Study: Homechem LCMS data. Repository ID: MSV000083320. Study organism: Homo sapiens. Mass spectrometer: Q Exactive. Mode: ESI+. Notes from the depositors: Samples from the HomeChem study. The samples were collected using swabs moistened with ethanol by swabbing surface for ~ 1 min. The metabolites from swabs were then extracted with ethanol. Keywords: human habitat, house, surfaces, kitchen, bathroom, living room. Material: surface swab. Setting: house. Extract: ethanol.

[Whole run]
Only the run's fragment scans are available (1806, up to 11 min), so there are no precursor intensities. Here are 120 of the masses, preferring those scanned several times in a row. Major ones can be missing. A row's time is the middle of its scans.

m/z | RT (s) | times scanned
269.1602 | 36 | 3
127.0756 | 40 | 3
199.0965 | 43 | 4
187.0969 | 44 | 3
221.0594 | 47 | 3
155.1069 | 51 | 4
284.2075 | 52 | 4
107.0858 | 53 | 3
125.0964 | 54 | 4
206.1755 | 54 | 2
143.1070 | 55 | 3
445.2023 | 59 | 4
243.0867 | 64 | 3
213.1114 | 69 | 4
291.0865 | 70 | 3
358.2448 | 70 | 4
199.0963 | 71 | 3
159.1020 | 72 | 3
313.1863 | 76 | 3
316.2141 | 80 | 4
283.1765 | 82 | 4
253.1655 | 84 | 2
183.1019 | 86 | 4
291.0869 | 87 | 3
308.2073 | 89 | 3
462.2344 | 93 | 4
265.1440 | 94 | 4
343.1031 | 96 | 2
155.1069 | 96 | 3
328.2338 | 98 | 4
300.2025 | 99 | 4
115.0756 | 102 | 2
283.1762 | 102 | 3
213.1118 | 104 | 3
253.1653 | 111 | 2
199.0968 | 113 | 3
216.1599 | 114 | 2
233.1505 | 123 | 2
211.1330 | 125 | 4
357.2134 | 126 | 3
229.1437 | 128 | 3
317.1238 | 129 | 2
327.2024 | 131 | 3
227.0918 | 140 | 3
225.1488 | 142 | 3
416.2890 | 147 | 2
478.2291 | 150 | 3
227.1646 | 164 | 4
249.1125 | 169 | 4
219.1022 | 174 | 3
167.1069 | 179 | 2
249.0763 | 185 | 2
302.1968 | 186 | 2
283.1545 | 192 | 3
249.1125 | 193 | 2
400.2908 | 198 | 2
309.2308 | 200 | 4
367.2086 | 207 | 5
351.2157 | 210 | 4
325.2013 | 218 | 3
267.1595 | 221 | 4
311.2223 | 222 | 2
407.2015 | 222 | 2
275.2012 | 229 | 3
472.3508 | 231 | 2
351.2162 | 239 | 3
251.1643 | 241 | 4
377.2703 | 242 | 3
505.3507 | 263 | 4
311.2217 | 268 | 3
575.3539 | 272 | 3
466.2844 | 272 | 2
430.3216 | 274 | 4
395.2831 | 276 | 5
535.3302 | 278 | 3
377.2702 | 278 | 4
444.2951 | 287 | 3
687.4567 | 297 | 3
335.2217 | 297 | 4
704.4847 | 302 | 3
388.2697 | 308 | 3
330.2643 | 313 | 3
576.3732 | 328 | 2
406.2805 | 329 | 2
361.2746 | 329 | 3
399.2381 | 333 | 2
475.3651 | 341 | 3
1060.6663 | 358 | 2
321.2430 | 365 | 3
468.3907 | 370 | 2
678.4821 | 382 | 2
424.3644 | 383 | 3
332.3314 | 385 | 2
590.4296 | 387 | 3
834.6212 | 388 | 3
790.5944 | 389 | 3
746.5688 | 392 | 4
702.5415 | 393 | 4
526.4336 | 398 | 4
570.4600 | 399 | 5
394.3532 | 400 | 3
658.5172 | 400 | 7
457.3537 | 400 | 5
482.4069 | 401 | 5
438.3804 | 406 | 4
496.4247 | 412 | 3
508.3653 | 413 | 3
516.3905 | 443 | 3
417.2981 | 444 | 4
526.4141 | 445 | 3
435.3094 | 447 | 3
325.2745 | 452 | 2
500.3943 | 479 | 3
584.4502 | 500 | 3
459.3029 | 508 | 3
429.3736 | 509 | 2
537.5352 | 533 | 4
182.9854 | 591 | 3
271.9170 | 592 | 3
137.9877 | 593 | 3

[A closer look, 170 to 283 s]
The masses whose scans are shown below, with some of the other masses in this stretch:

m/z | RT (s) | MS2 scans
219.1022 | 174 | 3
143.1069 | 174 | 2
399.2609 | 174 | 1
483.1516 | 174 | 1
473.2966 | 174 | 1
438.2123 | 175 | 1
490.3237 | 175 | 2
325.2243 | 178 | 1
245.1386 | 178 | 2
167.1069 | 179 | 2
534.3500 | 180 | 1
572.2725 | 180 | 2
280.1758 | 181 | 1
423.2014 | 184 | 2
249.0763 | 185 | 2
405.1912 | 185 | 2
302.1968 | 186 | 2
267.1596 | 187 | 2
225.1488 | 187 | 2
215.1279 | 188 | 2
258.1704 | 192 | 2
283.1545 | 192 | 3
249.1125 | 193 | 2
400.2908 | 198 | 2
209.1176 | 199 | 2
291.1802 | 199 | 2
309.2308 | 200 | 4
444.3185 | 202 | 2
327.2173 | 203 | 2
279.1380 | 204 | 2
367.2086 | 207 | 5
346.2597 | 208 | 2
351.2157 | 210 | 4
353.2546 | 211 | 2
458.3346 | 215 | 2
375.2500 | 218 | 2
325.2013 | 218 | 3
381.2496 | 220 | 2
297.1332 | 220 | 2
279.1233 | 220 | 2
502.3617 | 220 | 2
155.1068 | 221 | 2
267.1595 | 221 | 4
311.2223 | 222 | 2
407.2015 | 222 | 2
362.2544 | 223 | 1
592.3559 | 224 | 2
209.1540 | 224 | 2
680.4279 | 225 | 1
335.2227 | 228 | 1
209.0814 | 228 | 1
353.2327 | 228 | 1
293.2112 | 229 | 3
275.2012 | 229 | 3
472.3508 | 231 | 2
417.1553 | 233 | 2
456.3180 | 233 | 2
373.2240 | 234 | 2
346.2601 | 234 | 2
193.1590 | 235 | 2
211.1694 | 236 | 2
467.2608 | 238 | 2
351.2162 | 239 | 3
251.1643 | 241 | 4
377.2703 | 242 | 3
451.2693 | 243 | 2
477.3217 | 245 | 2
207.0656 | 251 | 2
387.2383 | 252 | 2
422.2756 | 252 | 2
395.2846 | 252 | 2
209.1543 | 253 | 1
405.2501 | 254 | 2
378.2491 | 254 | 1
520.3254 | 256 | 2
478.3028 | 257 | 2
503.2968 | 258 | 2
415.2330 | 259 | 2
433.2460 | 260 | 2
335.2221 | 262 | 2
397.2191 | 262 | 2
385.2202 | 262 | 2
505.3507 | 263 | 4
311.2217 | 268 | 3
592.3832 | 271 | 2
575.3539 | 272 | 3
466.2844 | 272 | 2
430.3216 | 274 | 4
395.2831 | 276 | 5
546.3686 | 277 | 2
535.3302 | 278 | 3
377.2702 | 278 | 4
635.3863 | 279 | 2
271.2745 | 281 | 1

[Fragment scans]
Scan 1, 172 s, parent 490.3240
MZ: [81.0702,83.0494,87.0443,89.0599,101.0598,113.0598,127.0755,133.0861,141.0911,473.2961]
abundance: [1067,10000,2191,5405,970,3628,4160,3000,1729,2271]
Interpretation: Tentative composition C21H48NO11+. (p = 0.77).
Annotated peaks:
- 81.0702 = C6H9+
- 83.0494 = C5H7O+
- 87.0443 = C4H7O2+
- 89.0599 = C4H9O2+
- 101.0598 = C5H9O2+
- 113.0598 = C6H9O2+
- 127.0755 = C7H11O2+
- 133.0861 = C6H13O3+
- 141.0911 = C8H13O2+
- 473.2961 = C21H45O11+ (loss of NH3)

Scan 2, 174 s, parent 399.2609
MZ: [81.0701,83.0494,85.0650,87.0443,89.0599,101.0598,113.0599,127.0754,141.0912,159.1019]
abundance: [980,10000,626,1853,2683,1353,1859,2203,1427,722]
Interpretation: Candidate ion formulas, none certain: C19H35N4O5+ 0.51; C18H39O9+ 0.08. If right, neutral C19H34N4O5, [M+H]+. Assuming C19H35N4O5+: peaks explained: 159.1019 C8H15O3+, 141.0912 C8H13O2+, 127.0754 C7H11O2+, 113.0599 C6H9O2+, 101.0598 C5H9O2+, 87.0443 C4H7O2+, 85.0650 C5H9O+, 83.0494 C5H7O+, 81.0701 C6H9+.

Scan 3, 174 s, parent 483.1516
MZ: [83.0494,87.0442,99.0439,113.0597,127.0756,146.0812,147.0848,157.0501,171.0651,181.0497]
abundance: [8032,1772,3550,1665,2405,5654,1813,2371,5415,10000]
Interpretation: Likely formula C22H26O12 ([M+H]+, ion C22H27O12+). (p = 0.94).
Ranked candidates for C22H26O12 [M+H]+:
- COc1cc(OC2OC(COC(=O)c3cc(OC)c(O)c(OC)c3)C(O)C(O)C2O)ccc1O, p=7%
- 4-Hydroxy-2-methoxyphenol 1-O-(6-O-syringoyl)glucoside, COc1cc(O)ccc1OC1OC(COC(=O)c2cc(OC)c(O)c(OC)c2)C(O)C(O)C1O, p=7%
- none of these, p=86%
Annotated peaks:
- 83.0494 = C5H7O+
- 87.0442 = C4H7O2+
- 99.0439 = C5H7O2+
- 113.0597 = C6H9O2+
- 127.0756 = C7H11O2+
- 157.0501 = C7H9O4+
- 171.0651 = C8H11O4+
- 181.0497 = C9H9O4+

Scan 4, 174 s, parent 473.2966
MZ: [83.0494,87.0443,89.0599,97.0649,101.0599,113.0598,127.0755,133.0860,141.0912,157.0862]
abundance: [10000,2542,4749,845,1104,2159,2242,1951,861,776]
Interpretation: Likely formula C21H44O11 ([M+H]+, ion C21H45O11+). This scan alone may not settle the call. (p = 0.79).
Ranked candidates for C21H44O11 [M+H]+:
- COCCOCCOCCOCCOCCOCCOCCOCCOCCOCCO, p=43%
- none of these, p=57%
Annotated peaks:
- 83.0494 = C5H7O+
- 87.0443 = C4H7O2+
- 89.0599 = C4H9O2+
- 97.0649 = C6H9O+
- 101.0599 = C5H9O2+
- 113.0598 = C6H9O2+
- 127.0755 = C7H11O2+
- 133.0860 = C6H13O3+
- 141.0912 = C8H13O2+
- 157.0862 = C8H13O3+

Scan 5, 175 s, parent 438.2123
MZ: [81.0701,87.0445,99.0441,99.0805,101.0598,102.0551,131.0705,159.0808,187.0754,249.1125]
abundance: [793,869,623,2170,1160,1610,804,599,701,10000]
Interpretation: Tentatively Lyoniresinol, COc1cc(C2c3c(cc(OC)c(O)c3OC)CC(CO)C2CO)cc(OC)c1O (C22H28O8, [M+NH4]+). (p = 0.65).
Ranked candidates for C22H28O8 [M+NH4]+:
- Lyoniresinol, COc1cc(C2c3c(cc(OC)c(O)c3OC)CC(CO)C2CO)cc(OC)c1O, p=65%
- COc1cc(C2c3c(cc(OC)c(OC)c3O)CC(CO)C2CO)cc(OC)c1O, p=3%
- COc1cc(C2c3c(cc(OC)c(O)c3OC)CC(CO)C2CO)cc(CO)c1O, p=3%
- none of these, p=29%
Annotated peaks:
- 81.0701 = C6H9+
- 87.0445 = C4H7O2+
- 99.0441 = C5H7O2+
- 99.0805 = C6H11O+
- 101.0598 = C5H9O2+
- 131.0705 = C6H11O3+
- 159.0808 = C11H11O+
- 187.0754 = C12H11O2+
- 249.1125 = C14H17O4+ (loss of C8H15NO4)

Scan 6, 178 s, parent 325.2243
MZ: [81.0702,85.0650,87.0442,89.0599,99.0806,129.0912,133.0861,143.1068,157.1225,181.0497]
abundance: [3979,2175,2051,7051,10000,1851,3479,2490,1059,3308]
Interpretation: Low-mass fragments fit 133.0861 C6H13O3+, 99.0806 C6H11O+, 89.0599 C4H9O2+, 87.0442 C4H7O2+, 85.0650 C5H9O+, 81.0702 C6H9+.

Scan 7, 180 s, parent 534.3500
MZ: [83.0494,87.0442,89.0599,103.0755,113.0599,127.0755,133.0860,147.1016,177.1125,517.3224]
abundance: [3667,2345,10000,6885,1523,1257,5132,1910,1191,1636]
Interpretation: Likely COCCOCCOCCOCCOCCOCCOCCOCCOCCOCCOCCO (C23H48O12, [M+NH4]+). (p = 0.74). Likely class: Organooxygen compounds.
Ranked candidates for C23H48O12 [M+NH4]+:
- COCCOCCOCCOCCOCCOCCOCCOCCOCCOCCOCCO, p=74%
- none of these, p=26%
Annotated peaks:
- 83.0494 = C5H7O+
- 87.0442 = C4H7O2+
- 89.0599 = C4H9O2+
- 103.0755 = C5H11O2+
- 113.0599 = C6H9O2+
- 127.0755 = C7H11O2+
- 133.0860 = C6H13O3+
- 147.1016 = C7H15O3+
- 177.1125 = C8H17O4+
- 517.3224 = C23H49O12+ (loss of NH3)

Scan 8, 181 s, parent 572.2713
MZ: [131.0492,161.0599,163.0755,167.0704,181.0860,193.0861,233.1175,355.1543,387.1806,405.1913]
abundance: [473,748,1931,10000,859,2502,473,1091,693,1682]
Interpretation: [M+NH4]+ of C27H38O12; a weak lead is Ssioriside, COc1cc(CC(CO)C(COC2OCC(O)C(O)C2O)Cc2cc(OC)c(O)c(OC)c2)cc(OC)c1O or something close to it. (p = 0.69).
Annotated peaks:
- 131.0492 = C9H7O+
- 161.0599 = C10H9O2+
- 163.0755 = C10H11O2+
- 167.0704 = C9H11O3+
- 181.0860 = C10H13O3+
- 193.0861 = C11H13O3+
- 233.1175 = C14H17O3+
- 405.1913 = C22H29O7+ (loss of C5H13NO5)

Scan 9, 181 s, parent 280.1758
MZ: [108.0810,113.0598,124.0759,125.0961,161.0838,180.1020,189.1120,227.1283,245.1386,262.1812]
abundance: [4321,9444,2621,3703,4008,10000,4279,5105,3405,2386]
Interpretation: Tentative composition C12H26NO6+. (p = 0.84).
Annotated peaks:
- 113.0598 = C6H9O2+
- 161.0838 = C10H11NO+•
- 180.1020 = C10H14NO2+
- 189.1120 = C9H17O4+ (loss of C3H9NO2)
- 227.1283 = C12H19O4+ (loss of 2 H2O + NH3)
- 245.1386 = C12H21O5+ (loss of H2O + NH3)

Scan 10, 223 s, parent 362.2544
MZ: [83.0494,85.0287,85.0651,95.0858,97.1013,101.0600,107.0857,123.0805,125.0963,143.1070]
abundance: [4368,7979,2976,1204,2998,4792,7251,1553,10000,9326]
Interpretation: Likely formula C18H32O6 ([M+NH4]+, ion C18H36NO6+). (p = 0.98).
Annotated peaks:
- 83.0494 = C5H7O+
- 85.0287 = C4H5O2+
- 85.0651 = C5H9O+
- 95.0858 = C7H11+
- 97.1013 = C7H13+
- 101.0600 = C5H9O2+
- 107.0857 = C8H11+
- 123.0805 = C8H11O+
- 143.1070 = C8H15O2+

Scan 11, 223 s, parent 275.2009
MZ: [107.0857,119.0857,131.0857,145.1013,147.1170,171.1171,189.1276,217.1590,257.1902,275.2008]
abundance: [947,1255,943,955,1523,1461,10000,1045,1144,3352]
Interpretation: Ion formula C18H27O2+; adduct and structure open. (p = 1.00).
Annotated peaks:
- 107.0857 = C8H11+ (loss of C10H16O2)
- 119.0857 = C9H11+ (loss of C9H16O2)
- 131.0857 = C10H11+ (loss of C8H16O2)
- 145.1013 = C11H13+ (loss of C7H14O2)
- 147.1170 = C11H15+ (loss of C7H12O2)
- 171.1171 = C13H15+ (loss of C5H12O2)
- 189.1276 = C13H17O+ (loss of C5H10O)
- 217.1590 = C15H21O+ (loss of C3H6O)
- 257.1902 = C18H25O+ (loss of H2O)
- 275.2008 = C18H27O2+ (precursor)

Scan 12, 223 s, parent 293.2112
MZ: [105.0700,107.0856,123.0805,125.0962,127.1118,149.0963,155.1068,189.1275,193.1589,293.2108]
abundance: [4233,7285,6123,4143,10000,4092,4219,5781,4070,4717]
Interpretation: Ion formula C18H29O3+; adduct and structure open. (p = 1.00).
Annotated peaks:
- 105.0700 = C8H9+ (loss of C10H20O3)
- 107.0856 = C8H11+ (loss of C10H18O3)
- 123.0805 = C8H11O+ (loss of C10H18O2)
- 127.1118 = C8H15O+ (loss of C10H14O2)
- 149.0963 = C10H13O+ (loss of C8H16O2)
- 155.1068 = C9H15O2+ (loss of C9H14O)
- 189.1275 = C13H17O+ (loss of C5H12O2)
- 193.1589 = C13H21O+ (loss of C5H8O2)
- 293.2108 = C18H29O3+ (precursor)

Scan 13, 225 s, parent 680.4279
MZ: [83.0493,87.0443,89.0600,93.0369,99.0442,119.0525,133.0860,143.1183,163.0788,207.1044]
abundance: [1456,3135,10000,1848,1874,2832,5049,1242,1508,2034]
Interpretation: Low-mass fragments fit 143.1183 C7H15N2O+, 133.0860 C6H13O3+, 99.0442 C5H7O2+, 89.0600 C4H9O2+, 87.0443 C4H7O2+, 83.0493 C5H7O+.

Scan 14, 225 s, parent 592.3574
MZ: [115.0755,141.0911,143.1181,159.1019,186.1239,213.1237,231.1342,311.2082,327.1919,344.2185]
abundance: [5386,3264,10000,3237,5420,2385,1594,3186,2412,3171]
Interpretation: Tentative composition C26H50N5O10+. (p = 0.59).
Annotated peaks:
- 115.0755 = C6H11O2+
- 141.0911 = C8H13O2+
- 143.1181 = C7H15N2O+
- 159.1019 = C8H15O3+
- 186.1239 = C8H16N3O2+
- 213.1237 = C10H17N2O3+
- 231.1342 = C10H19N2O4+
- 327.1919 = C16H27N2O5+
- 344.2185 = C16H30N3O5+

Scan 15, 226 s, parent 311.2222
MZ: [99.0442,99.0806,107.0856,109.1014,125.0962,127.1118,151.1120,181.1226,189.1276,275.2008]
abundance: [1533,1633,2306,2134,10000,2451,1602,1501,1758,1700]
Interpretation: Ion formula C18H31O4+; adduct and structure open. (p = 1.00).
Annotated peaks:
- 99.0442 = C5H7O2+
- 99.0806 = C6H11O+
- 107.0856 = C8H11+
- 109.1014 = C8H13+
- 127.1118 = C8H15O+ (loss of C10H16O3)
- 151.1120 = C10H15O+ (loss of C8H16O3)
- 181.1226 = C11H17O2+ (loss of C7H14O2)
- 275.2008 = C18H27O2+ (loss of 2 H2O)

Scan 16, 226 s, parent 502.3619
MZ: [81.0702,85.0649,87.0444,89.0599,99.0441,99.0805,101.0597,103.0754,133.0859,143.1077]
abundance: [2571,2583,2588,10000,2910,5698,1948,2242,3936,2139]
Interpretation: Tentative composition C23H52NO10+. This scan alone may not settle the call. (p = 0.56).
Annotated peaks:
- 81.0702 = C6H9+
- 85.0649 = C5H9O+
- 87.0444 = C4H7O2+
- 89.0599 = C4H9O2+
- 99.0441 = C5H7O2+
- 99.0805 = C6H11O+
- 101.0597 = C5H9O2+
- 103.0754 = C5H11O2+
- 133.0859 = C6H13O3+
- 143.1077 = C8H15O2+

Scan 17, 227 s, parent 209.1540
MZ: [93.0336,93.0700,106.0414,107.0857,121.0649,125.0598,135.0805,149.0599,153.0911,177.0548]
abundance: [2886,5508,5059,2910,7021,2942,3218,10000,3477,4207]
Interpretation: Likely formula C13H20O2 ([M+H]+, ion C13H21O2+). (p = 0.88).
Annotated peaks:
- 93.0336 = C6H5O+ (loss of C7H16O)
- 93.0700 = C7H9+ (loss of C6H12O2)
- 106.0414 = C7H6O+•
- 107.0857 = C8H11+ (loss of C5H10O2)
- 121.0649 = C8H9O+ (loss of C5H12O)
- 125.0598 = C7H9O2+ (loss of C6H12)
- 135.0805 = C9H11O+ (loss of C4H10O)
- 153.0911 = C9H13O2+ (loss of C4H8)

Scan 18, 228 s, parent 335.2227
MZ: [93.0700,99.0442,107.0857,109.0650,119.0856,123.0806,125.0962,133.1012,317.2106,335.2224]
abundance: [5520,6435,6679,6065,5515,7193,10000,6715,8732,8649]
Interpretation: Ion formula C20H31O4+; adduct and structure open. (p = 1.00).
Annotated peaks:
- 93.0700 = C7H9+
- 99.0442 = C5H7O2+
- 107.0857 = C8H11+
- 109.0650 = C7H9O+
- 119.0856 = C9H11+
- 123.0806 = C8H11O+
- 133.1012 = C10H13+
- 317.2106 = C20H29O3+ (loss of H2O)
- 335.2224 = C20H31O4+ (precursor)

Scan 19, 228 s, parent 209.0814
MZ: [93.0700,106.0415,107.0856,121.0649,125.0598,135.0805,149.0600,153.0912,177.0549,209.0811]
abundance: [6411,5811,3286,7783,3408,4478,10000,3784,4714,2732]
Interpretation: Ion formula C11H13O4+; adduct and structure open. (p = 1.00).
Annotated peaks:
- 93.0700 = C7H9+ (loss of C4H4O4)
- 106.0415 = C7H6O+•
- 107.0856 = C8H11+ (loss of C3H2O4)
- 121.0649 = C8H9O+ (loss of C3H4O3)
- 125.0598 = C7H9O2+ (loss of C4H4O2)
- 135.0805 = C9H11O+ (loss of C2H2O3)
- 149.0600 = C9H9O2+ (loss of C2H4O2)
- 153.0912 = C9H13O2+ (loss of C2O2)
- 177.0549 = C10H9O3+ (loss of CH4O)
- 209.0811 = C11H13O4+ (precursor)

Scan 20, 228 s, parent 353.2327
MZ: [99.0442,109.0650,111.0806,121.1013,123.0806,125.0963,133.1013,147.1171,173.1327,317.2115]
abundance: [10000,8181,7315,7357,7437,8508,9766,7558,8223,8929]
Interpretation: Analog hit: FA 18:2;O3 | [M+H-H2O]+ | delta +42.0106 | +C2H2O. That gives C20H33O5+. The link is tentative.
Annotated peaks:
- 109.0650 = C7H9O+
- 111.0806 = C7H11O+
- 121.1013 = C9H13+
- 123.0806 = C8H11O+
- 133.1013 = C10H13+
- 147.1171 = C11H15+
- 173.1327 = C13H17+ (loss of C7H16O5)
- 317.2115 = C20H29O3+ (loss of 2 H2O)

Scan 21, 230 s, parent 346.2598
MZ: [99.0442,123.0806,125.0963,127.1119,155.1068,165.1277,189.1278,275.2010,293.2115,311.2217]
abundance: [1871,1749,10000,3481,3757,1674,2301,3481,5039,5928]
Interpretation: Likely formula C18H32O5 ([M+NH4]+, ion C18H36NO5+). (p = 0.89).
Annotated peaks:
- 99.0442 = C5H7O2+
- 123.0806 = C8H11O+
- 127.1119 = C8H15O+
- 155.1068 = C9H15O2+ (loss of C9H21NO3)
- 165.1277 = C11H17O+
- 189.1278 = C13H17O+
- 275.2010 = C18H27O2+
- 293.2115 = C18H29O3+ (loss of 2 H2O + NH3)
- 311.2217 = C18H31O4+ (loss of H2O + NH3)

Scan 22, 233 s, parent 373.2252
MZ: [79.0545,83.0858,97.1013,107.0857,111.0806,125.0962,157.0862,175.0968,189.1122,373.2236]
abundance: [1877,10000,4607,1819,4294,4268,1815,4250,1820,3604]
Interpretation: Low-mass fragments fit 157.0862 C8H13O3+, 111.0806 C7H11O+, 107.0857 C8H11+, 97.1013 C7H13+, 83.0858 C6H11+, 79.0545 C6H7+. Candidate ion formulas, none certain: C18H34N2O4P+ 0.17.

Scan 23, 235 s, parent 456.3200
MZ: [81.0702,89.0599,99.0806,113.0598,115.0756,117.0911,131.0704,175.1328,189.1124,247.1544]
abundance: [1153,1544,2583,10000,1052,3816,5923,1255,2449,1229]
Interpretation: Low-mass fragments fit 131.0704 C6H11O3+, 117.0911 C6H13O2+, 115.0756 C6H11O2+, 113.0598 C6H9O2+, 99.0806 C6H11O+, 89.0599 C4H9O2+, 81.0702 C6H9+.

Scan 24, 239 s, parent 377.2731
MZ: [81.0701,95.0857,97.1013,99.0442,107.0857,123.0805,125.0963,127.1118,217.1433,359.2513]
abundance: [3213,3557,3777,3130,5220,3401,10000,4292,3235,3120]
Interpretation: Candidate ion formulas, none certain: C20H41O4S+ 0.70. If right, neutral C20H40O4S, [M+H]+. Assuming C20H41O4S+: fragments: 217.1433 C11H21O4+, 127.1118 C8H15O+, 123.0805 C8H11O+, 107.0857 C8H11+, 99.0442 C5H7O2+, 97.1013 C7H13+, 95.0857 C7H11+, 81.0701 C6H9+.

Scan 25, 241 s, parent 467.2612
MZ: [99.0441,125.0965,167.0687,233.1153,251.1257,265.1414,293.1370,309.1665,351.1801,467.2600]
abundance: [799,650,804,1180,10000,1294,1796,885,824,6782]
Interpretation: Tentative composition C23H40NaO8+. This scan alone may not settle the call. (p = 0.67).
Annotated peaks:
- 99.0441 = C5H7O2+
- 167.0687 = C7H12NaO3+
- 233.1153 = C12H18NaO3+
- 251.1257 = C12H20NaO4+
- 265.1414 = C13H22NaO4+
- 293.1370 = C14H22NaO5+ (loss of C9H18O3)
- 309.1665 = C15H26NaO5+ (loss of C8H14O3)
- 467.2600 = C23H40NaO8+ (precursor)

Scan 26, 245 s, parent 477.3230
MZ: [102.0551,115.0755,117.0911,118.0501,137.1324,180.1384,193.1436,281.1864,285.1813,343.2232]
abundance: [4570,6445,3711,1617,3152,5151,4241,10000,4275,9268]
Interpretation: Low-mass fragments fit 137.1324 C10H17+, 118.0501 C4H8NO3+, 117.0911 C6H13O2+, 115.0755 C6H11O2+, 102.0551 C4H8NO2+.

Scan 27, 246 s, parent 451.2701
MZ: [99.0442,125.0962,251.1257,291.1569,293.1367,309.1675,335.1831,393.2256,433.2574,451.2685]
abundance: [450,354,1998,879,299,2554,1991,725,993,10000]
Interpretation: Low-mass fragments fit 99.0442 C5H7O2+.

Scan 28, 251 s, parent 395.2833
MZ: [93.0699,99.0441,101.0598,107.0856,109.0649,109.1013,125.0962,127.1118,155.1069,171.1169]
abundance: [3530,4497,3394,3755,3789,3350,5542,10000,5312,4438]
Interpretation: Candidate ion formulas, none certain: C20H43O5S+ 0.61. If right, neutral C20H42O5S, [M+H]+. Assuming C20H43O5S+: assigned product ions: 171.1169 C13H15+, 155.1069 C9H15O2+, 127.1118 C8H15O+, 109.1013 C8H13+, 109.0649 C7H9O+, 107.0856 C8H11+, 101.0598 C5H9O2+, 99.0441 C5H7O2+, 93.0699 C7H9+.

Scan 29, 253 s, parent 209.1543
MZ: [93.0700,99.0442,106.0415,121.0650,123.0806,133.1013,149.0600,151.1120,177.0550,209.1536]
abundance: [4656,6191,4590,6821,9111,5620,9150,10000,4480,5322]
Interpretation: Likely formula C13H20O2 ([M+H]+, ion C13H21O2+). (p = 0.83).
Annotated peaks:
- 93.0700 = C7H9+ (loss of C6H12O2)
- 99.0442 = C5H7O2+ (loss of C8H14)
- 106.0415 = C7H6O+•
- 121.0650 = C8H9O+ (loss of C5H12O)
- 123.0806 = C8H11O+ (loss of C5H10O)
- 133.1013 = C10H13+ (loss of C3H8O2)
- 151.1120 = C10H15O+ (loss of C3H6O)
- 209.1536 = C13H21O2+ (precursor)

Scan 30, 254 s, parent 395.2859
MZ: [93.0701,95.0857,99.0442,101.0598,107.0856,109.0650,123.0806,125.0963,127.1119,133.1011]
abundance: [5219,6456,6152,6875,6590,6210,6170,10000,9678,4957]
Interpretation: Low-mass fragments fit 133.1011 C10H13+, 127.1119 C8H15O+, 123.0806 C8H11O+, 109.0650 C7H9O+, 107.0856 C8H11+, 101.0598 C5H9O2+, 99.0442 C5H7O2+, 95.0857 C7H11+, 93.0701 C7H9+.

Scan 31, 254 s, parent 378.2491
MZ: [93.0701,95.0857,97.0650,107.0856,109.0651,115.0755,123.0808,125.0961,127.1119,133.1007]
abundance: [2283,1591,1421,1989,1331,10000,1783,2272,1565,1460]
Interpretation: Tentative composition C18H36NO7+. (p = 0.60).
Annotated peaks:
- 93.0701 = C7H9+
- 95.0857 = C7H11+
- 97.0650 = C6H9O+
- 107.0856 = C8H11+
- 109.0651 = C7H9O+
- 115.0755 = C6H11O2+
- 123.0808 = C8H11O+
- 127.1119 = C8H15O+
- 133.1007 = C10H13+

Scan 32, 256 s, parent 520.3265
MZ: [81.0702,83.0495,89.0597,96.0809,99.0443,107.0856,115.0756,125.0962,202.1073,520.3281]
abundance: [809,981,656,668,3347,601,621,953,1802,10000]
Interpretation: Tentative composition C29H46NO7+. (p = 0.56).
Annotated peaks:
- 81.0702 = C6H9+
- 83.0495 = C5H7O+
- 96.0809 = C6H10N+
- 99.0443 = C5H7O2+
- 107.0856 = C8H11+
- 115.0756 = C6H11O2+
- 202.1073 = C9H16NO4+
- 520.3281 = C29H46NO7+ (precursor)

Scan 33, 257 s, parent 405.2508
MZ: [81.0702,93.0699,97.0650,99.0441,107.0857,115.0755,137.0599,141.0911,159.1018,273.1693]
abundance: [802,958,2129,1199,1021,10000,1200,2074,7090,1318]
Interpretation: Tentative composition C20H37O8+. This scan alone may not settle the call. (p = 0.53).
Annotated peaks:
- 81.0702 = C6H9+
- 93.0699 = C7H9+
- 97.0650 = C6H9O+
- 99.0441 = C5H7O2+
- 107.0857 = C8H11+
- 115.0755 = C6H11O2+
- 137.0599 = C8H9O2+
- 141.0911 = C8H13O2+
- 159.1018 = C8H15O3+
- 273.1693 = C14H25O5+ (loss of C6H12O3)

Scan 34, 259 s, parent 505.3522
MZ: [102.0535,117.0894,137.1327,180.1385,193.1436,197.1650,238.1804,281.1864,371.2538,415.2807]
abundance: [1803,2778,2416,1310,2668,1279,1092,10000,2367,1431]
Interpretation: Low-mass fragments fit 137.1327 C10H17+.

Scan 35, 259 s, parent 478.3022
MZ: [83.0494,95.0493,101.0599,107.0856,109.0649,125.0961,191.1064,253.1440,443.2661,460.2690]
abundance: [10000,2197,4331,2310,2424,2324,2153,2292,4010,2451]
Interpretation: Tentative composition C23H44NO9+. (p = 0.85).
Annotated peaks:
- 83.0494 = C5H7O+
- 95.0493 = C6H7O+
- 101.0599 = C5H9O2+
- 107.0856 = C8H11+
- 109.0649 = C7H9O+
- 191.1064 = C12H15O2+
- 253.1440 = C14H21O4+
- 443.2661 = C23H39O8+ (loss of H2O + NH3)
- 460.2690 = C23H40O9+•

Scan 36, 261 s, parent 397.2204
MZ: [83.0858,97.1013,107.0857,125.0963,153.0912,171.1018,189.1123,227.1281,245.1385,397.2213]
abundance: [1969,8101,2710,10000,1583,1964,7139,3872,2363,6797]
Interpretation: Tentative composition C19H34NaO7+. This ion alone may not settle the call. (p = 0.65).
Annotated peaks:
- 83.0858 = C6H11+
- 97.1013 = C7H13+
- 107.0857 = C8H11+
- 153.0912 = C9H13O2+
- 171.1018 = C9H15O3+
- 189.1123 = C9H17O4+
- 227.1281 = C12H19O4+ (loss of C7H15NaO3)
- 245.1385 = C12H21O5+ (loss of C7H13NaO2)
- 397.2213 = C19H34NaO7+ (precursor)

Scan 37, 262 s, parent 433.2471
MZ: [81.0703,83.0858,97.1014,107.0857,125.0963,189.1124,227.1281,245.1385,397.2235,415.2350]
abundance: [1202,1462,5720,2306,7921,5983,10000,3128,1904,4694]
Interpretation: Likely magnesium adduct ion: MgC18H39N3O5S+. (p = 0.54)

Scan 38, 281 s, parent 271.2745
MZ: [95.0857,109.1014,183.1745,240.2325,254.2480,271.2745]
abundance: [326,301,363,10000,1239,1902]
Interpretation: [M+H]+ of C16H34N2O; a weak lead is N-[3-(methylamino)propyl]dodecanamide, CCCCCCCCCCCC(=O)NCCCNC or something close to it. (p = 0.67).
Annotated peaks:
- 240.2325 = C15H30NO+ (loss of CH5N)
- 254.2480 = C16H32NO+ (loss of NH3)
- 271.2745 = C16H35N2O+ (precursor)

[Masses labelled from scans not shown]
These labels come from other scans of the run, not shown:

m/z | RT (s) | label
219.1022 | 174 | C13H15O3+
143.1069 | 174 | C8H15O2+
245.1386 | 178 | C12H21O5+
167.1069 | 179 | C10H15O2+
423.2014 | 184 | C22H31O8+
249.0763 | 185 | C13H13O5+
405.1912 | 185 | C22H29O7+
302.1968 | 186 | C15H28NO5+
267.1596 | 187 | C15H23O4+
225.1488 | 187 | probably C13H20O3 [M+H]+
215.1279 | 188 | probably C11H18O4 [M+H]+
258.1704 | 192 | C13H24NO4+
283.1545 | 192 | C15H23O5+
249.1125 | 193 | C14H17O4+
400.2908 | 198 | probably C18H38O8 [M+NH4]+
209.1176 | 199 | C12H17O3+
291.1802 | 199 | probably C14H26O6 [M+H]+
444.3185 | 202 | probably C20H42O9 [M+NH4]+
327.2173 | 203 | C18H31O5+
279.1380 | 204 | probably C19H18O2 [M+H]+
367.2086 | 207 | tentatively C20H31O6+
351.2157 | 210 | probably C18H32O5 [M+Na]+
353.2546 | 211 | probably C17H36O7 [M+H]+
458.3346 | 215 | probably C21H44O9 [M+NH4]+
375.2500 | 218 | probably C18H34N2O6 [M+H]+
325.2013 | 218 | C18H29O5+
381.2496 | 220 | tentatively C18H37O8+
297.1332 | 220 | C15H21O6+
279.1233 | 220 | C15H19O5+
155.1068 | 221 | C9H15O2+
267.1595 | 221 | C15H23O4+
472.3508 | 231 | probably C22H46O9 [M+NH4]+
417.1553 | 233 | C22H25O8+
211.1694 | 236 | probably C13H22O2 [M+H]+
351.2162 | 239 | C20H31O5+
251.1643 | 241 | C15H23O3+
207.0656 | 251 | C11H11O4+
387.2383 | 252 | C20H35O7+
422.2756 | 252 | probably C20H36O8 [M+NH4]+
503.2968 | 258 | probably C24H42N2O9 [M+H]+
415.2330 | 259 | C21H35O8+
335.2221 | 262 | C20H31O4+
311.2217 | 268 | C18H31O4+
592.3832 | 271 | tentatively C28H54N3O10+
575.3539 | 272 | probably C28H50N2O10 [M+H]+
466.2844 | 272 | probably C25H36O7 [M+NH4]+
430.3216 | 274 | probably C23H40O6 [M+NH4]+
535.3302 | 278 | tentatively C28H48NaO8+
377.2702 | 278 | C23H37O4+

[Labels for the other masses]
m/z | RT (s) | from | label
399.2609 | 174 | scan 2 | unknown
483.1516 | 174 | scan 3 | probably C22H26O12 [M+H]+
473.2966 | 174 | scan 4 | probably C21H44O11 [M+H]+, in a PEG-type series, so probably a contaminant
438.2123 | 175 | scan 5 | tentatively Lyoniresinol, C22H28O8 [M+NH4]+
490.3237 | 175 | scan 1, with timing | probably [M+NH4]+ of the molecule that gives 473.2966 (C21H44O11), in a PEG-type series, so probably a contaminant
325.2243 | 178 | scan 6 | unknown
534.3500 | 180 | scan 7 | likely COCCOCCOCCOCCOCCOCCOCCOCCOCCOCCOCCO, C23H48O12 [M+NH4]+, usually a lab contaminant
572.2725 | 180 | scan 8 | tentatively Ssioriside or an isomer, C27H38O12 [M+NH4]+
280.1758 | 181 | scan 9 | tentatively C12H26NO6+
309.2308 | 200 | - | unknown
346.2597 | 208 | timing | probably [M+NH4]+ of the molecule that gives 351.2157 (C18H32O5)
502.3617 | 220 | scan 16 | tentatively C23H52NO10+
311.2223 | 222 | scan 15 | C18H31O4+
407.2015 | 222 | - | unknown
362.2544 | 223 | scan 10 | probably C18H32O6 [M+NH4]+
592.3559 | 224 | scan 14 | tentatively C26H50N5O10+
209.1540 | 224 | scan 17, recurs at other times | probably C13H20O2 [M+H]+ (perhaps background, or a peak's tail)
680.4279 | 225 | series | probably an ethoxylated polymer, one of a series 44.026 Da apart in neutral mass
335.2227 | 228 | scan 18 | C20H31O4+
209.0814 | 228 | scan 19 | C11H13O4+
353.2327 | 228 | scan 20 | C20H33O5+
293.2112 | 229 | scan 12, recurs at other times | C18H29O3+ (perhaps background, or a peak's tail)
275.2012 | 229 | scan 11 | C18H27O2+
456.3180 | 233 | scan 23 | unknown
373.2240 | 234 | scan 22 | unknown
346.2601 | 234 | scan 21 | probably C18H32O5 [M+NH4]+
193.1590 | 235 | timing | probably [M+H-H2O]+ of the molecule that gives 211.1694 (C13H22O2)
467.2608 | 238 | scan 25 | tentatively C23H40NaO8+
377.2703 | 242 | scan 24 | unknown
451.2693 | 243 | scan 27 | unknown
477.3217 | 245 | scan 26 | unknown
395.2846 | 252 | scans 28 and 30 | unknown
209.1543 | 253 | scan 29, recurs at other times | probably C13H20O2 [M+H]+ (perhaps background, or a peak's tail)
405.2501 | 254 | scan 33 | tentatively C20H37O8+
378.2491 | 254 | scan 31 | tentatively C18H36NO7+
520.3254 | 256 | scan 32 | tentatively C29H46NO7+
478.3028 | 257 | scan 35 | tentatively C23H44NO9+
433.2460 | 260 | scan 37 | probably a magnesium adduct ion
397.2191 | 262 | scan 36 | tentatively C19H34NaO7+
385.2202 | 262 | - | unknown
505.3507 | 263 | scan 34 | unknown
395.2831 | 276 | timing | probably [M+H-H2O]+ of the molecule that gives 430.3216 (C23H40O6)
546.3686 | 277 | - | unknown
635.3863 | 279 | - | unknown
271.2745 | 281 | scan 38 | tentatively N-[3-(methylamino)propyl]dodecanamide or an isomer, C16H34N2O [M+H]+, usually a lab contaminant

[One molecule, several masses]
- At 174 s, 2 masses probably come from one molecule, C21H44O11, in a PEG-type series, so probably a contaminant: 473.2966 [M+H]+ and 490.3237 [M+NH4]+.
- At 210 s, 2 masses probably come from one molecule, C18H32O5: 351.2157 [M+Na]+ and 346.2597 [M+NH4]+.
- At 236 s, 2 masses probably come from one molecule, C13H22O2: 211.1694 [M+H]+ and 193.1590 [M+H-H2O]+.
- At 274 s, 2 masses probably come from one molecule, C23H40O6: 430.3216 [M+NH4]+ and 395.2831 [M+H-H2O]+.